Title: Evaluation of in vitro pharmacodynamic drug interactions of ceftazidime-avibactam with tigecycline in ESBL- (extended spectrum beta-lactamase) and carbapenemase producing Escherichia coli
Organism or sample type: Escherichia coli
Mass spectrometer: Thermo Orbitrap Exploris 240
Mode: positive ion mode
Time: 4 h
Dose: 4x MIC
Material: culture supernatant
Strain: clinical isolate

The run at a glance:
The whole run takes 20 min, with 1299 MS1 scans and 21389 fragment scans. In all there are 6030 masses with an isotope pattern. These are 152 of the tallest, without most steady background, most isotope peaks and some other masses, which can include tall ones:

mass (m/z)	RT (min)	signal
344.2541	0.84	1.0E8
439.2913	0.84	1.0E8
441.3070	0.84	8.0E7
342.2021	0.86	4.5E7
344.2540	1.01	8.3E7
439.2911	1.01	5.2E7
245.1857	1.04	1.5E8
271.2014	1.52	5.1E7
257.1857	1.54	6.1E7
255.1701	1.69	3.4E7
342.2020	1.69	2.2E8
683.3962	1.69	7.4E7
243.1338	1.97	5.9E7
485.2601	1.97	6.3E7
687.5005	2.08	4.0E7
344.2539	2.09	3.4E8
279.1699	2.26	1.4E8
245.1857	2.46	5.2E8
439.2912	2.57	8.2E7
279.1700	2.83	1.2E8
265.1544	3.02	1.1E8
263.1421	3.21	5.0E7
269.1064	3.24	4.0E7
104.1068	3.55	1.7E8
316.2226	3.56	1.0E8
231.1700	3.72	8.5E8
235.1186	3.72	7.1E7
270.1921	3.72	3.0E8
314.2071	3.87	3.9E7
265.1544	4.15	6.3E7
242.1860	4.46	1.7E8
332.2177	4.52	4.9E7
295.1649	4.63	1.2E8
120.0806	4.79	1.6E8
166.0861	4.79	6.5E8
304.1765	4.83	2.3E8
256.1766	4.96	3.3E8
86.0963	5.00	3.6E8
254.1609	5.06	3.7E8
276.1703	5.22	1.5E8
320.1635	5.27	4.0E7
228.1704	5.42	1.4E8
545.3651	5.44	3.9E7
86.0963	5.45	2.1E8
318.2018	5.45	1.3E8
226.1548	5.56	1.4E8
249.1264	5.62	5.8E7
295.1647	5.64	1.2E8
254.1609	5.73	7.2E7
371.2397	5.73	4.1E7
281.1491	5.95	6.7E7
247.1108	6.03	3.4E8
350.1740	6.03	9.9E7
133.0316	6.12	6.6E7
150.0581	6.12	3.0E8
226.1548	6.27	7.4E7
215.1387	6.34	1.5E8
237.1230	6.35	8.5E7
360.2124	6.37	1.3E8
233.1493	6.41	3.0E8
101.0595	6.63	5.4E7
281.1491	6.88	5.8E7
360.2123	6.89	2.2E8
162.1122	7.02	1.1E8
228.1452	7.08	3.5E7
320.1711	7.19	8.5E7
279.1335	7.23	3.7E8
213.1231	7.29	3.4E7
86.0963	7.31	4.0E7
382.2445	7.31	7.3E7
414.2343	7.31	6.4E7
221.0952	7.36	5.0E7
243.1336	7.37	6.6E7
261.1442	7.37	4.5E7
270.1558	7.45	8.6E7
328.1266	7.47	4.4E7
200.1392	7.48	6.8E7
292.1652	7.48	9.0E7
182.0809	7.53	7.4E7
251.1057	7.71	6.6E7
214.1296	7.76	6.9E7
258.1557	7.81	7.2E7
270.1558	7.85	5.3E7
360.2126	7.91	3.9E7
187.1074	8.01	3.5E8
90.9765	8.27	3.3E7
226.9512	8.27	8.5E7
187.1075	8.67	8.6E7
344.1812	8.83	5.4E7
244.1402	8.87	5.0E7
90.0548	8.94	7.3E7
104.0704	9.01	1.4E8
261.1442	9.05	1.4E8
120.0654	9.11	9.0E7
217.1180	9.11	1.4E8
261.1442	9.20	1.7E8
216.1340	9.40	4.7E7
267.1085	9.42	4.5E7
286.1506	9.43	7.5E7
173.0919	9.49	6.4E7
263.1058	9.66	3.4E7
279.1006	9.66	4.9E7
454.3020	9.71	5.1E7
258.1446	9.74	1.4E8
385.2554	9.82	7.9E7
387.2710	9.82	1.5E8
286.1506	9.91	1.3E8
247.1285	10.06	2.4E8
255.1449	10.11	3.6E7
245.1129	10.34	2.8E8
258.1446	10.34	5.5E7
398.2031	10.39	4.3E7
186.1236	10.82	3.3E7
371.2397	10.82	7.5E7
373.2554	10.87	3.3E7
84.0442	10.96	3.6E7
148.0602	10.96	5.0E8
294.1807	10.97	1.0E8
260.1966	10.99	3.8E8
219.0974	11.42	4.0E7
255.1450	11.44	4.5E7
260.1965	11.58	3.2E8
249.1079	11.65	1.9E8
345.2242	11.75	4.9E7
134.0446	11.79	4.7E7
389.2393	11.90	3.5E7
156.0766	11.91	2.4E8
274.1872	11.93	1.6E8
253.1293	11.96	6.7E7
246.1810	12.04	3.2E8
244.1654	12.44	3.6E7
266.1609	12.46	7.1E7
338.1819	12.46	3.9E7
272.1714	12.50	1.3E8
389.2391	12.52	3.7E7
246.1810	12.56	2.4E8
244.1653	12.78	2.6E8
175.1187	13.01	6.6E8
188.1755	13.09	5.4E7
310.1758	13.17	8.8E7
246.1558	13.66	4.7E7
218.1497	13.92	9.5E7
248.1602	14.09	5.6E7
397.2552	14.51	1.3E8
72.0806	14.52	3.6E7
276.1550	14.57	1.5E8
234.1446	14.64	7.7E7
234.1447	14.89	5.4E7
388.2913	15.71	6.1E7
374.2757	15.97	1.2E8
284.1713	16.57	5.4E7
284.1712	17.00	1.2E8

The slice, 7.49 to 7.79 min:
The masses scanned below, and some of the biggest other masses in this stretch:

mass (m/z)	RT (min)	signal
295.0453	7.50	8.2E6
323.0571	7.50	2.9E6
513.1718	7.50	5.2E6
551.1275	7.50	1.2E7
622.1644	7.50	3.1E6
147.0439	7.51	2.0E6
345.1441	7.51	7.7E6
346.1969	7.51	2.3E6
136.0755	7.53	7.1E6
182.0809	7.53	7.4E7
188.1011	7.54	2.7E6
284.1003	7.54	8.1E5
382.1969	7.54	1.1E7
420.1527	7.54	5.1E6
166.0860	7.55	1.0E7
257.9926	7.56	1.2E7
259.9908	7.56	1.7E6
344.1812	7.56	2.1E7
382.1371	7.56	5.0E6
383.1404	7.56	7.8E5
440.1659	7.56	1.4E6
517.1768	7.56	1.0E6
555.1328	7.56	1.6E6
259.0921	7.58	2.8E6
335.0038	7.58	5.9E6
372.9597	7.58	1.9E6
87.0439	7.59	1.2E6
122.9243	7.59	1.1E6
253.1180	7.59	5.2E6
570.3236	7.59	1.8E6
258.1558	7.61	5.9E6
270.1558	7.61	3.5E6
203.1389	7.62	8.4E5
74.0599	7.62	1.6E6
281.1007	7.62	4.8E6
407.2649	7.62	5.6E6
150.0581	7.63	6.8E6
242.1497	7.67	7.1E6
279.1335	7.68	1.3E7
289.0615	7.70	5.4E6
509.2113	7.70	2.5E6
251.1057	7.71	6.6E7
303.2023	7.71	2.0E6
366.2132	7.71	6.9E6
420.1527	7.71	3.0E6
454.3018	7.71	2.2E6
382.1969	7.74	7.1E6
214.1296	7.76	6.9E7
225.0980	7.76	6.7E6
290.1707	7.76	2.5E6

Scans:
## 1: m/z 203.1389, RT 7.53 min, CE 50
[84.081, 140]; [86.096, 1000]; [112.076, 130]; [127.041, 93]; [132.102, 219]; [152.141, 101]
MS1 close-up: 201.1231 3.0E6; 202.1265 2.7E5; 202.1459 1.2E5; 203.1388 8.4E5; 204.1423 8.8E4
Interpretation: Ion C9H19N2O3+, likely [M+H]+ of C9H18N2O3; structure open. Class: Carboxylic acids and derivatives.
Assigned peaks:
- 132.102 C6H14NO2+ (loss of C3H5NO)
- 112.076 C6H10NO+ (loss of C3H9NO2)
- 86.096 C5H12N+
- 84.081 C5H10N+
Possible structures for C9H18N2O3 [M+H]+ (probability):
- Ala-Ile, CCC(C)C(NC(=O)C(C)N)C(=O)O, p=0.23
- Ala-Leu, CC(C)CC(NC(=O)C(C)N)C(=O)O, p=0.04
- none of these, p=0.73

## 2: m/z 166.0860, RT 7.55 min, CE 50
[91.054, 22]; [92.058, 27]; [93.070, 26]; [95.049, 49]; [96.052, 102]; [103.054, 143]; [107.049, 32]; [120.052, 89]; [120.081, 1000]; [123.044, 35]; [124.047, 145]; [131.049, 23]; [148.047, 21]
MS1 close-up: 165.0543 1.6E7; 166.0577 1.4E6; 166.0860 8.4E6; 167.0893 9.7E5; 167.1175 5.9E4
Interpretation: Phenylalanine, C9H11NO2, [M+H]+, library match (level 2). SMILES NC(Cc1ccccc1)C(=O)O. Class: Organic acids and derivatives / Carboxylic acids and derivatives.
Assigned peaks:
- 131.049 C9H7O+ (loss of H2O + NH3)
- 120.081 C8H10N+ (loss of CH2O2)
- 107.049 C7H7O+ (loss of C2H5NO)
- 103.054 C8H7+ (loss of CH5NO2)
- 93.070 C7H9+ (loss of C2H3NO2)
- 91.054 C7H7+ (loss of C2H5NO2)

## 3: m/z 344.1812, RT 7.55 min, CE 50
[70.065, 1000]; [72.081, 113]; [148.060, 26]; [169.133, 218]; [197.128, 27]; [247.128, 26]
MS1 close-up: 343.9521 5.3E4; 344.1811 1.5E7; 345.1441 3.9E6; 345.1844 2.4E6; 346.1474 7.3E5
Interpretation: [M+H]+ of C15H25N3O6; probably Pro-Val-Glu, CC(C)C(NC(=O)C1CCCN1)C(=O)NC(CCC(=O)O)C(=O)O or a near isomer.
Assigned peaks:
- 169.133 C9H17N2O+
- 72.081 C4H10N+
- 70.065 C4H8N+

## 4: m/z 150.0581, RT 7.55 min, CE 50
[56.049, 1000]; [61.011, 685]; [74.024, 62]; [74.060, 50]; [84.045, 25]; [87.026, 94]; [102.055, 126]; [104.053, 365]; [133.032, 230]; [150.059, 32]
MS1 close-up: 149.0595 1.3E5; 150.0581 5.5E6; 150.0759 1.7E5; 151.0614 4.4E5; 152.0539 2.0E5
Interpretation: C5H11NO2S, seen as [M+H]+. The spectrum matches Methionine, CSCCC(N)C(=O)O (MSI level 2). Belongs to Organic acids and derivatives > Carboxylic acids and derivatives.
Assigned peaks:
- 150.059 C5H12NO2S+ precursor
- 133.032 C5H9O2S+ (loss of NH3)
- 104.053 C4H10NS+ (loss of CH2O2)
- 102.055 C4H8NO2+ (loss of CH4S)
- 87.026 C4H7S+ (loss of CH5NO2)
- 84.045 C4H6NO+
- 74.060 C3H8NO+ (loss of C2H4OS)
- 74.024 C2H4NO2+ (loss of C3H8S)
- 61.011 C2H5S+ (loss of C3H7NO2)
- 56.049 C3H6N+ (loss of C2H6O2S)

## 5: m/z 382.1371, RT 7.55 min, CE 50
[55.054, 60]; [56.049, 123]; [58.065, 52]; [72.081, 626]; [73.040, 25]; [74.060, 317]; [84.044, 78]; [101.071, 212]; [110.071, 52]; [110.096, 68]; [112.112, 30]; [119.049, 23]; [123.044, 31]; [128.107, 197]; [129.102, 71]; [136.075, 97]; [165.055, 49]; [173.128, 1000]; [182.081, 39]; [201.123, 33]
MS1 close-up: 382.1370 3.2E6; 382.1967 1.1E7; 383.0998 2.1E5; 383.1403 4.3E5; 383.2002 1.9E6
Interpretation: Appears at about the same time as scan 3, and the two masses fit one molecule, C15H25N3O6, as [M+H]+ there and [M+K]+ here. Tentatively Pro-Val-Glu, CC(C)C(NC(=O)C1CCCN1)C(=O)NC(CCC(=O)O)C(=O)O or a related isomer (C15H25N3O6, [M+K]+). This ion alone may not settle the call. The spectrum may be mixed.
Assigned peaks:
- 173.128 C8H17N2O2+
- 165.055 C9H9O3+
- 136.075 C8H10NO+
- 129.102 C6H13N2O+
- 128.107 C7H14NO+
- 110.096 C7H12N+
- 110.071 C5H8N3+
- 101.071 C4H9N2O+
- 84.044 C4H6NO+
- 74.060 C3H8NO+
- 72.081 C4H10N+
- 58.065 C3H8N+
- 56.049 C3H6N+
- 55.054 C4H7+

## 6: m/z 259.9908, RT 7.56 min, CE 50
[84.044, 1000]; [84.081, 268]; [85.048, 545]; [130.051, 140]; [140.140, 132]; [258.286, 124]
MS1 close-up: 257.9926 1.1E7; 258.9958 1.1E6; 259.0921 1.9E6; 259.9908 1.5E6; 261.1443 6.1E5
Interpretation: Not annotated.

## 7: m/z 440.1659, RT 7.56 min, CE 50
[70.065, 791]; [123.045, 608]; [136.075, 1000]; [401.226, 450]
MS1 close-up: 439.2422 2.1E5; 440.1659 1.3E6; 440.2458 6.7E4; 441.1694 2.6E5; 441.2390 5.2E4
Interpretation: Best ion formula, uncertain: C19H26N3O9+. A better scan would help confirm this.
Assigned peaks:
- 136.075 C8H10NO+
- 123.045 C7H7O2+
- 70.065 C4H8N+

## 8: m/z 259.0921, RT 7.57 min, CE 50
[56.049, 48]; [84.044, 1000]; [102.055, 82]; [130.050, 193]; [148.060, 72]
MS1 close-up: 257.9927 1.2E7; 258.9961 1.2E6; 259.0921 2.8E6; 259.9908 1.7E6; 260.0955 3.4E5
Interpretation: Tentatively Glu-glu, NC(CCC(=O)O)C(=O)NC(CCC(=O)O)C(=O)O or a related isomer (C10H16N2O7, [M+H-H2O]+). Class: Carboxylic acids and derivatives.
Assigned peaks:
- 148.060 C5H10NO4+
- 130.050 C5H8NO3+
- 102.055 C4H8NO2+
- 84.044 C4H6NO+
- 56.049 C3H6N+
Possible structures (probability):
- Glu-glu, NC(CCC(=O)O)C(=O)NC(CCC(=O)O)C(=O)O as [M+H-H2O]+, p=0.33
- PyroGlu-Glu, O=C(O)CCC(NC(=O)C1CCC(=O)N1)C(=O)O as [M+H]+, p=0.17
- .gamma.-Glutamyl-L-glutamic Acid, NC(CCC(=O)NC(CCC(=O)O)C(=O)O)C(=O)O as [M+H-H2O]+, p=0.08
- none of these, p=0.42

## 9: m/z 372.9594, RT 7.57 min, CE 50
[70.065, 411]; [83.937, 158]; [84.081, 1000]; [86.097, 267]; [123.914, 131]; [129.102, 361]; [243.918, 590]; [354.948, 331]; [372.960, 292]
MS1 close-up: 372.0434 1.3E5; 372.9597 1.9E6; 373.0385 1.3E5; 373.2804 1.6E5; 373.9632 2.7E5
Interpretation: Losses from the precursor: H2O to 354.948, C5H7NO3 to 243.918. Small ions: 129.102 C6H13N2O+, 86.097 C5H12N+, 84.081 C5H10N+, 70.065 C4H8N+. Often a marker: 86.097 (leucine or isoleucine immonium), 84.081 (lysine or pipecolate immonium), 70.065 (proline immonium); isomers are possible.

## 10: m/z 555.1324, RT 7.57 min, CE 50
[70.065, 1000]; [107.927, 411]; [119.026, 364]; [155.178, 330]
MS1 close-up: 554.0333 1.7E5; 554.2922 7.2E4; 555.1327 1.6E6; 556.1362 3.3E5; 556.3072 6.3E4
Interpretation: Best ion formula, uncertain: C20H28KN4O12+. This ion alone may not settle the call.
Assigned peaks:
- 119.026 C6H8K+
- 70.065 C4H8N+

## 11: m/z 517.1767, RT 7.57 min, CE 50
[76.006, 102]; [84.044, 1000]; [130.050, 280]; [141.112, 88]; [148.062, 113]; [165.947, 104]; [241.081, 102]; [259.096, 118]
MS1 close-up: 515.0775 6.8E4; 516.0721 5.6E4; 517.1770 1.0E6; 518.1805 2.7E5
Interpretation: Best ion formula, uncertain: C20H29N4O12+.
Assigned peaks:
- 259.096 C15H15O4+
- 241.081 C10H13N2O5+
- 148.062 C8H8N2O+•
- 141.112 C6H13N4+
- 130.050 C5H8NO3+
- 84.044 C4H6NO+
- 76.006 C4N2+•
Possible structures (probability):
- PyroGlu-Glu, O=C(O)CCC(NC(=O)C1CCC(=O)N1)C(=O)O as [2M+H]+, p=0.17
- O=C(O)CCC(NC(=O)C(CCC(=O)O)NC(=O)C(CCC(=O)O)NC(=O)C1CCC(=O)N1)C(=O)O as [M+H]+ (in silico), p=0.10
- none of these, p=0.73

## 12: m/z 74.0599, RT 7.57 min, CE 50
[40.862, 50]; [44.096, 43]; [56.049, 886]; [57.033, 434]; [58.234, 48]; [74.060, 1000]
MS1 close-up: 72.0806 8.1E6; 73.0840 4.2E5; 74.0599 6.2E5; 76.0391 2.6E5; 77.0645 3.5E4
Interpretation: Ion C3H8NO+, likely [M+H]+ of C3H7NO; structure open.
Assigned peaks:
- 74.060 C3H8NO+ precursor
- 57.033 C3H5O+ (loss of NH3)
- 56.049 C3H6N+ (loss of H2O)
Possible structures for C3H7NO [M+H]+ (probability):
- Aminoacetone, CC(=O)CN, p=0.39
- Propanamide, CCC(N)=O, p=0.09
- 2-aminoprop-2-en-1-ol, C=C(N)CO, p=0.03
- none of these, p=0.49

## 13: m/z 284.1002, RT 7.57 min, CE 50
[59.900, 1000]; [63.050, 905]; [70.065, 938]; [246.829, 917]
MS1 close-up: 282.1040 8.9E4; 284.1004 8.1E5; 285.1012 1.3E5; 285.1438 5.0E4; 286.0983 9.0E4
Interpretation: Composition C10H19KN3O4+; not identified further. This ion alone may not settle the call. Much of the strong signal is not assigned to this ion.

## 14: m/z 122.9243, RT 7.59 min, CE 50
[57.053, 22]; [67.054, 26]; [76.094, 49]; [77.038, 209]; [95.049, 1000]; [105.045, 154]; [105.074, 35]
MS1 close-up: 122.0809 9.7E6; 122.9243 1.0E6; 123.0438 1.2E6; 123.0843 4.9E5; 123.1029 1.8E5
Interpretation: Unassigned. The spectrum may be mixed.

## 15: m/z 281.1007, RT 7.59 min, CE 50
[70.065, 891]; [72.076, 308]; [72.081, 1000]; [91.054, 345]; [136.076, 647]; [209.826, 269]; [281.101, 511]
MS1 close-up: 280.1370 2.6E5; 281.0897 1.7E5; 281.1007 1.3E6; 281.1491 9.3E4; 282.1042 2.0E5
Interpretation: Ion C13H14N4NaO2+, likely [M+Na]+ of C13H14N4O2; structure open. A better scan would help confirm this.
Assigned peaks:
- 281.101 C13H14N4NaO2+ precursor
- 136.076 C8H10NO+
- 91.054 C7H7+
- 72.081 C4H10N+
- 70.065 C4H8N+
Possible structures for C13H14N4O2 [M+Na]+ (probability):
- 1-[2-(dimethylamino)ethyl]chromeno[3,4-d]triazol-4-one, CN(C)CCn1nnc2c(=O)oc3ccccc3c21, p=0.34
- none of these, p=0.66

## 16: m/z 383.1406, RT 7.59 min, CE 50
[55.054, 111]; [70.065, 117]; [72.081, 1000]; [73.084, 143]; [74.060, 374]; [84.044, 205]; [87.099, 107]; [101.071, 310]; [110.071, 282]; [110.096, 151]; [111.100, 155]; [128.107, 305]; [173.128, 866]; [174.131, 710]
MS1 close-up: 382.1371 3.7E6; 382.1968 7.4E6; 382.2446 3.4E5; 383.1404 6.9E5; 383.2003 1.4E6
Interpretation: Small ions: 173.128 C8H17N2O2+, 128.107 C7H14NO+, 110.071 C5H8N3+, 101.071 C4H9N2O+, 84.044 C4H6NO+, 74.060 C3H8NO+, 72.081 C4H10N+, 70.065 C4H8N+, 55.054 C4H7+. Often a marker: 110.071 (histidine immonium), 84.044 (glutamate or glutamine fragment); isomers are possible. The spectrum may be mixed.

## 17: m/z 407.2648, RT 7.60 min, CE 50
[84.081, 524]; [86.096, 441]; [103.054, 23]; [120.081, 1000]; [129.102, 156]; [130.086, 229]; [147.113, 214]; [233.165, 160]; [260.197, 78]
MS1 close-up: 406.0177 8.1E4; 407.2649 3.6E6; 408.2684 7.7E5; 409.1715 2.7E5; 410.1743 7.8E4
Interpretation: Tentatively phenylalanylleucyllysine, CC(C)CC(NC(=O)C(N)Cc1ccccc1)C(=O)NC(CCCCN)C(=O)O or a related isomer (C21H34N4O4, [M+H]+).
Assigned peaks:
- 260.197 C12H26N3O3+
- 233.165 C14H21N2O+
- 147.113 C6H15N2O2+
- 130.086 C6H12NO2+
- 129.102 C6H13N2O+
- 120.081 C8H10N+
- 86.096 C5H12N+
- 84.081 C5H10N+

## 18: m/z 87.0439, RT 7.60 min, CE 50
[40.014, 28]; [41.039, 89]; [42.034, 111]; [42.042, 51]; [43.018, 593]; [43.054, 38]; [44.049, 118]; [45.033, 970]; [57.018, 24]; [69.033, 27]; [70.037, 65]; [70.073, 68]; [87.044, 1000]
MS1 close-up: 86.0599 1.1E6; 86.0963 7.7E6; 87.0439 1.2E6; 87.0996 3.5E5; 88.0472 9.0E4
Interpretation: Composition C4H7O2+; not identified further.
Assigned peaks:
- 87.044 C4H7O2+ precursor
- 45.033 C2H5O+ (loss of C2H2O)
- 43.018 C2H3O+ (loss of C2H4O)
- 41.039 C3H5+ (loss of CH2O2)
Possible structures for C4H8O3 [M+H-H2O]+ (probability):
- 3-hydroxybutyric acid, CC(O)CC(=O)O, p=0.22
- none of these, p=0.78

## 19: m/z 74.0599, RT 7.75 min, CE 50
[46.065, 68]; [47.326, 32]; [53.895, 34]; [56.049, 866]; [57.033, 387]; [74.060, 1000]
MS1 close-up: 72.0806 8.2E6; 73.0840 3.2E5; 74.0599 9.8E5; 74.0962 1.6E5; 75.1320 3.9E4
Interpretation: Ion C3H8NO+, likely [M+H]+ of C3H7NO; structure open.
Assigned peaks:
- 74.060 C3H8NO+ precursor
- 57.033 C3H5O+ (loss of NH3)
- 56.049 C3H6N+ (loss of H2O)
- 46.065 C2H8N+ (loss of CO)
Possible structures for C3H7NO [M+H]+ (probability):
- Aminoacetone, CC(=O)CN, p=0.39
- Propanamide, CCC(N)=O, p=0.09
- 2-aminoprop-2-en-1-ol, C=C(N)CO, p=0.03
- none of these, p=0.49

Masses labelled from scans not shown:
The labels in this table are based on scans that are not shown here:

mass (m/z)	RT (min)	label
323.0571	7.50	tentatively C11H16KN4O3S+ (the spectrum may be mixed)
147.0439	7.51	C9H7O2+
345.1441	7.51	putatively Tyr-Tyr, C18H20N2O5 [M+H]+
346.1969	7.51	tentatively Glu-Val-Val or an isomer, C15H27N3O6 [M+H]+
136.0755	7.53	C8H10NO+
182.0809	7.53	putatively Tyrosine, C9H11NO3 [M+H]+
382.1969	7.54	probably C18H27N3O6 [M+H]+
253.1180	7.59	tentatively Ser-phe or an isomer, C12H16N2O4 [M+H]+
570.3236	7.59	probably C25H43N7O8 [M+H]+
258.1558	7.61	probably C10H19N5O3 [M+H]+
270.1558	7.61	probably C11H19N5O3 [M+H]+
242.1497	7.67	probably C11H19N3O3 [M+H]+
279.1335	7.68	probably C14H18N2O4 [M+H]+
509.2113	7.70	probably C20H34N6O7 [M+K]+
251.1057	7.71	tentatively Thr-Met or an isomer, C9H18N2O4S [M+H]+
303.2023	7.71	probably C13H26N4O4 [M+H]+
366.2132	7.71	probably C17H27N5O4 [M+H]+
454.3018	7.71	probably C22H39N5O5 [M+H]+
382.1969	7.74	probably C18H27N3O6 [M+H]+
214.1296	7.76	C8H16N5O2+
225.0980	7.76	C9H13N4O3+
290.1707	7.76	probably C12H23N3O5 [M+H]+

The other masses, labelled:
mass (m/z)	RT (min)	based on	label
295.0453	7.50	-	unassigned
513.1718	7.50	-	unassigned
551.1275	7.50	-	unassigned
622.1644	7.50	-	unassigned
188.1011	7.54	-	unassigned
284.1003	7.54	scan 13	probably C10H19KN3O4+ (the spectrum may be mixed)
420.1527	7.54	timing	probably [M+K]+ of the molecule that gives 382.1969 (C18H27N3O6)
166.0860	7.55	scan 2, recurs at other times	putatively Phenylalanine, C9H11NO2 [M+H]+ (perhaps background, or a peak's tail)
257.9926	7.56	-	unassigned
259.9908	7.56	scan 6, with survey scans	probably an isotope peak of 257.9926
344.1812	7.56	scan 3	likely Pro-Val-Glu or an isomer, C15H25N3O6 [M+H]+
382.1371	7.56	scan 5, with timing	probably [M+K]+ of the molecule that gives 344.1812 (likely Pro-Val-Glu or an isomer)
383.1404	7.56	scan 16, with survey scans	probably an isotope peak of 382.1371
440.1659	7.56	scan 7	tentatively C19H26N3O9+
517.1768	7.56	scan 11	tentatively C20H29N4O12+
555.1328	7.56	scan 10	tentatively C20H28KN4O12+
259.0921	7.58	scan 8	tentatively Glu-glu or an isomer, C10H16N2O7 [M+H-H2O]+
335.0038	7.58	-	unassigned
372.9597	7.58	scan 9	unassigned
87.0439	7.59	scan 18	C4H7O2+
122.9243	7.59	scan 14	unassigned
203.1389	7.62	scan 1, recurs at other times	probably C9H18N2O3 [M+H]+ (perhaps background, or a peak's tail)
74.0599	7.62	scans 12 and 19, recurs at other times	probably C3H7NO [M+H]+ (perhaps background, or a peak's tail)
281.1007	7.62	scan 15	probably C13H14N4O2 [M+Na]+
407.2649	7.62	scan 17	tentatively phenylalanylleucyllysine or an isomer, C21H34N4O4 [M+H]+
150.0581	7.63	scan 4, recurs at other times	putatively Methionine, C5H11NO2S [M+H]+ (perhaps background, or a peak's tail)
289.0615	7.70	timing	probably [M+K]+ of the molecule that gives 251.1057 (tentatively Thr-Met or an isomer)
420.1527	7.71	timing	probably [M+K]+ of the molecule that gives 382.1969 (C18H27N3O6)

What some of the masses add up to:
- At 7.54 min, 2 masses probably come from one molecule, C18H27N3O6: 382.1969 [M+H]+ and 420.1527 [M+K]+.
- At 7.56 min, 2 masses probably come from one molecule, likely Pro-Val-Glu or an isomer (C15H25N3O6): 344.1812 [M+H]+ and 382.1371 [M+K]+.
- At 7.71 min, 2 masses probably come from one molecule, tentatively Thr-Met or an isomer (C9H18N2O4S): 251.1057 [M+H]+ and 289.0615 [M+K]+.
- At 7.74 min, 2 masses probably come from one molecule, C18H27N3O6: 382.1969 [M+H]+ and 420.1527 [M+K]+.